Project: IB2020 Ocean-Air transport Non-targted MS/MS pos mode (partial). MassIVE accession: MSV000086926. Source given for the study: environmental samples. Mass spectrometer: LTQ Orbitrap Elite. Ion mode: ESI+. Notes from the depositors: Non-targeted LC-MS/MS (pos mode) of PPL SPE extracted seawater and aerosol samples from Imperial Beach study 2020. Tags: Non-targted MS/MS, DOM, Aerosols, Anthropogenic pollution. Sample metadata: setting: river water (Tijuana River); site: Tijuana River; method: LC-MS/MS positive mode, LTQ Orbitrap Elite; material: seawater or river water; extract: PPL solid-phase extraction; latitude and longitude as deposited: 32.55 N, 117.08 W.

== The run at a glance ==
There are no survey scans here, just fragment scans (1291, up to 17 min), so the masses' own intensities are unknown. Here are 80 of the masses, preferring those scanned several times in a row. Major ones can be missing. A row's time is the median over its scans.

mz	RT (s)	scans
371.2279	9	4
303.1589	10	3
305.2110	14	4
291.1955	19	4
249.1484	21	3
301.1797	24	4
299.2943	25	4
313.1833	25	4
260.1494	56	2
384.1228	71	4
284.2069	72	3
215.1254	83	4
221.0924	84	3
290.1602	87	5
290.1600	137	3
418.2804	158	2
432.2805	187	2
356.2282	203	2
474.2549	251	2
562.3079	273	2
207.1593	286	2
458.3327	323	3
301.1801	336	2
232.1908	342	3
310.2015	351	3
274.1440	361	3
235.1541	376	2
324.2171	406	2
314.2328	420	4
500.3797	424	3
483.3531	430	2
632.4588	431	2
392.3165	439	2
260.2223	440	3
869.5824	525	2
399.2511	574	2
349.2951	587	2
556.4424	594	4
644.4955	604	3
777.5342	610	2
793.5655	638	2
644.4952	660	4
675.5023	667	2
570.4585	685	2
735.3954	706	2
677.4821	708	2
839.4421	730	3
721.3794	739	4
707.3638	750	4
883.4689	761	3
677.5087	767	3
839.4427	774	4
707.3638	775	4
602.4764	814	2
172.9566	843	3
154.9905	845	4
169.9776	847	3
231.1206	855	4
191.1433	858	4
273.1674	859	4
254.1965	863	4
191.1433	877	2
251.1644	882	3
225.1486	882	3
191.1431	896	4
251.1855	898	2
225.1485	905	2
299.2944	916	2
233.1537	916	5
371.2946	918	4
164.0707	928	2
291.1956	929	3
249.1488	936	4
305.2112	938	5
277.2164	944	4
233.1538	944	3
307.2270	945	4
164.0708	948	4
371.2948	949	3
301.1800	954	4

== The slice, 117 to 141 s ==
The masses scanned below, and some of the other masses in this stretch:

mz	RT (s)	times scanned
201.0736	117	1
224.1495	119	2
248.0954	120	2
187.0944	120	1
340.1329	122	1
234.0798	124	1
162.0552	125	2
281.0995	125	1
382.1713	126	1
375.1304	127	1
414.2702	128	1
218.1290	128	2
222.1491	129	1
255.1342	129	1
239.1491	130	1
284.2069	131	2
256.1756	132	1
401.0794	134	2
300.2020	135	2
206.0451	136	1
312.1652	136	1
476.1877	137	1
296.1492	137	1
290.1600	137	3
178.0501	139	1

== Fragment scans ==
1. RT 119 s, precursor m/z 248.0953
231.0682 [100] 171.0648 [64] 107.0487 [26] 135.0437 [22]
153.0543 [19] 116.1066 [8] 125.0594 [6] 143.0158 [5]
Ion formula probably C10H18NO4S+. Estimated probability 0.77.

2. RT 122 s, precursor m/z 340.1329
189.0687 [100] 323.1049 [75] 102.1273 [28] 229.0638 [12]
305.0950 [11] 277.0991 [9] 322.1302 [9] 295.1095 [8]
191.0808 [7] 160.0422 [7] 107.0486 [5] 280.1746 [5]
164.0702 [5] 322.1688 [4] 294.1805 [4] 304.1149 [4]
Precursor loses NH3 to 323.1049, H2O + NH3 to 305.0950. Likely CC1(C)SC(CNC(=O)C(N)c2ccc(O)cc2)NC1C(=O)O (C15H21N3O4S, [M+H]+). Estimated probability 0.70. Likely class: Carboxylic acids and derivatives.
Chance of each structure for C15H21N3O4S [M+H]+:
CC1(C)SC(CNC(=O)C(N)c2ccc(O)cc2)NC1C(=O)O, p=0.70
not listed, p=0.30

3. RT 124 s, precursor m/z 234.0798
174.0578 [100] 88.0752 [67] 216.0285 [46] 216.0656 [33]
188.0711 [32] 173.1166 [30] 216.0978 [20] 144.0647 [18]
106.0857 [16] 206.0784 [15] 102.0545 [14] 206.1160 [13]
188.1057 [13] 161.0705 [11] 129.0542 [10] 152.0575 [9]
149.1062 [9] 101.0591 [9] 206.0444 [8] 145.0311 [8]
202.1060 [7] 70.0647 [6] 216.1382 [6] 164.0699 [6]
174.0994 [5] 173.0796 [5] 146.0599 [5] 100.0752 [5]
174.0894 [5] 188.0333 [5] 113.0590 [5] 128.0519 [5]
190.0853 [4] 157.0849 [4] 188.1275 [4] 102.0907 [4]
Precursor loses C2H4O2 to 174.0578. Ion formula probably C9H16NO4S+. This scan alone may not settle the call. Estimated probability 0.79.

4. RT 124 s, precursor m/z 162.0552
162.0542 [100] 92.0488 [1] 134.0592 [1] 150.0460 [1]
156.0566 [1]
Precursor loses CO to 134.0592. Ion formula probably C9H8NO2+. Estimated probability 0.88.
Chance of each structure for C9H9NO3 [M+H-H2O]+:
4-Acetamidobenzoic acid, CC(=O)Nc1ccc(C(=O)O)cc1, p=0.17
not listed, p=0.83

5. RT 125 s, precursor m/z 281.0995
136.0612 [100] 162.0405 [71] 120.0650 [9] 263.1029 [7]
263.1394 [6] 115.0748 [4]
[M+H]+ of C10H12N6O4; best candidate, uncertain: 3-hydroxy-2-(7H-purin-6-ylcarbamoylamino)butanoic acid, CC(O)C(NC(=O)Nc1ncnc2nc[nH]c12)C(=O)O. Estimated probability 0.65.
Chance of each structure for C10H12N6O4 [M+H]+:
3-hydroxy-2-(7H-purin-6-ylcarbamoylamino)butanoic acid, CC(O)C(NC(=O)Nc1ncnc2nc[nH]c12)C(=O)O, p=0.65
not listed, p=0.35

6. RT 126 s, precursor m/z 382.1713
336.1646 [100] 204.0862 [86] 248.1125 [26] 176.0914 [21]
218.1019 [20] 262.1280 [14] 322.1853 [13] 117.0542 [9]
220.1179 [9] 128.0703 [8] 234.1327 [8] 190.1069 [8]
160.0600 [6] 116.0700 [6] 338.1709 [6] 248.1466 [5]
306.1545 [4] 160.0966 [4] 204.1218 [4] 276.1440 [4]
The ion is C15H28NO10+. Estimated probability 0.99. Likely class: Carboxylic acids and derivatives.

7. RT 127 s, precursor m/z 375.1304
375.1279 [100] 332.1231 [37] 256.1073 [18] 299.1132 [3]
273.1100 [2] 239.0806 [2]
Precursor loses HNCO to 332.1231. Ion C17H19N4O6+, likely [M+H]+ of C17H18N4O6; structure open. Estimated probability 0.86. Likely class: Indoles and derivatives.

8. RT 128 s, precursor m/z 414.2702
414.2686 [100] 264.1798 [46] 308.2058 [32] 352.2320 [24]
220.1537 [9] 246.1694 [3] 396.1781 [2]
Ion C18H40NO9+, likely [M+H]+ of C18H39NO9; structure open. Estimated probability 0.96.

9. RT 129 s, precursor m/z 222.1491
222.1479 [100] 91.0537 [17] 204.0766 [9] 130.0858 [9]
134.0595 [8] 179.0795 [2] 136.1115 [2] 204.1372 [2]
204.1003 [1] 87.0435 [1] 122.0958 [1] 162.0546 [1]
The ion is C13H20NO2+. Estimated probability 1.00.

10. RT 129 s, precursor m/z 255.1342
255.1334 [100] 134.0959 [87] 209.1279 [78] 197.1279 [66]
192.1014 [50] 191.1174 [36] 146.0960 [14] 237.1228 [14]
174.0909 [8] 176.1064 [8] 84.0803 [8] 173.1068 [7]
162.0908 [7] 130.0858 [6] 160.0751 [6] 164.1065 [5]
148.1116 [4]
Ion C12H19N2O4+, likely [M+H]+ of C12H18N2O4; structure open. Estimated probability 0.99.
Chance of each structure for C12H18N2O4 [M+H]+:
pyrraline, NC(CCCCn1c(C=O)ccc1CO)C(=O)O, p=0.09
NC(CCCCn1cccc1C(=O)CO)C(=O)O (in silico), p=0.05
not listed, p=0.86

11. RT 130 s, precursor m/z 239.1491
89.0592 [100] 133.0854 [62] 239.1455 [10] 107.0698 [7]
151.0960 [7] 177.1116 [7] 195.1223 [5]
The ion is C10H23O6+. Estimated probability 1.00. Likely class: Organooxygen compounds. May be an in-source fragment.

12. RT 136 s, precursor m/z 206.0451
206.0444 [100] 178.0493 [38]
Precursor loses CO to 178.0493. [M+H]+ of C10H7NO4; best candidate, uncertain: xanthurenic acid, O=C(O)c1cc(O)c2cccc(O)c2n1. Estimated probability 0.58. Likely class: Quinolines and derivatives.
Chance of each structure for C10H7NO4 [M+H]+:
xanthurenic acid, O=C(O)c1cc(O)c2cccc(O)c2n1, p=0.58
6-hydroxykynurenic acid, O=C(O)c1cc(=O)c2cc(O)ccc2[nH]1, p=0.05
not listed, p=0.37

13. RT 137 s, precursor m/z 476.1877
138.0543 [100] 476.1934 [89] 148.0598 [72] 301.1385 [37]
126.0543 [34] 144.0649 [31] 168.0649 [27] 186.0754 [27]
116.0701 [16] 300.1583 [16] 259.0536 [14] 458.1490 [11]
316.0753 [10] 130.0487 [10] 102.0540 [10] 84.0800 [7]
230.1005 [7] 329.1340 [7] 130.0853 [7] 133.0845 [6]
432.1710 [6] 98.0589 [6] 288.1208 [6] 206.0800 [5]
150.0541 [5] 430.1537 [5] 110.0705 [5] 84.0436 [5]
C19H29N3O11, [M+H]+: (anNAM)-Ae or an isomer (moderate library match). CC(=O)NC1C2OCC(O2)C(O)C1OC(C)C(=O)NC(C)C(=O)NC(CCC(=O)O)C(=O)O. Belongs to Carboxylic acids and derivatives.

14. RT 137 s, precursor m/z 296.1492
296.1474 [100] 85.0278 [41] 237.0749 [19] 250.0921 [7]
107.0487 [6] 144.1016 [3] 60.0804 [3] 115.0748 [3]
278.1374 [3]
The ion is C15H22NO5+. Estimated probability 1.00. Likely class: Fatty Acyls.

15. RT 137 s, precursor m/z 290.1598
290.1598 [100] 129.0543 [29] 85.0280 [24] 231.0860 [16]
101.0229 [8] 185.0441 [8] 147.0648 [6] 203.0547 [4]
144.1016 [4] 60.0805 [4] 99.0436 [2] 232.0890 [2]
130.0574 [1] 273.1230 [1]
[M+H]+ of CAR 6:1;O2, C13H23NO6 (rule-based lipid annotation).

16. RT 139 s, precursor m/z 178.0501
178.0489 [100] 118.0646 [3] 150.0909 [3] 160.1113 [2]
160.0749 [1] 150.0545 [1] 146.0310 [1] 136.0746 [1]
Precursor loses CO to 150.0545. The ion is C9H8NO3+. May be an in-source fragment.

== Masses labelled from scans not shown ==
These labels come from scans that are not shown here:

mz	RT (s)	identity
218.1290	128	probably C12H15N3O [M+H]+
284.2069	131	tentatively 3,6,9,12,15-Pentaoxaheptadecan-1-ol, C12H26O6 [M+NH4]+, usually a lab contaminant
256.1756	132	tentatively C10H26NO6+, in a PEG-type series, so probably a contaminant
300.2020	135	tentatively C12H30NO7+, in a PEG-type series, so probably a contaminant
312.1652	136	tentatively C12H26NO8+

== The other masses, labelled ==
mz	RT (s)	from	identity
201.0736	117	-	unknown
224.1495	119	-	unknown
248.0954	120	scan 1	tentatively C10H18NO4S+
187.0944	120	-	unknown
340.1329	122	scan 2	likely CC1(C)SC(CNC(=O)C(N)c2ccc(O)cc2)NC1C(=O)O, C15H21N3O4S [M+H]+
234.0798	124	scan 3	tentatively C9H16NO4S+
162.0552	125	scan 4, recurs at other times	tentatively C9H8NO2+ (perhaps background, or a peak's tail)
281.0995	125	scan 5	tentatively 3-hydroxy-2-(7H-purin-6-ylcarbamoylamino)butanoic acid, C10H12N6O4 [M+H]+
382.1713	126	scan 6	C15H28NO10+
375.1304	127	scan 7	probably C17H18N4O6 [M+H]+
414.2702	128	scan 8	probably C18H39NO9 [M+H]+
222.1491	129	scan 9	C13H20NO2+
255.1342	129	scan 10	probably C12H18N2O4 [M+H]+
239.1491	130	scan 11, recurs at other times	C10H23O6+ (perhaps background, or a peak's tail)
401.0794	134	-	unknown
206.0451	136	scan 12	tentatively xanthurenic acid, C10H7NO4 [M+H]+
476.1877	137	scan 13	tentatively (anNAM)-Ae or an isomer, C19H29N3O11 [M+H]+
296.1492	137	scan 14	C15H22NO5+
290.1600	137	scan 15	CAR 6:1;O2, C13H23NO6 [M+H]+
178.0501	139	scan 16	probably C9H8NO3+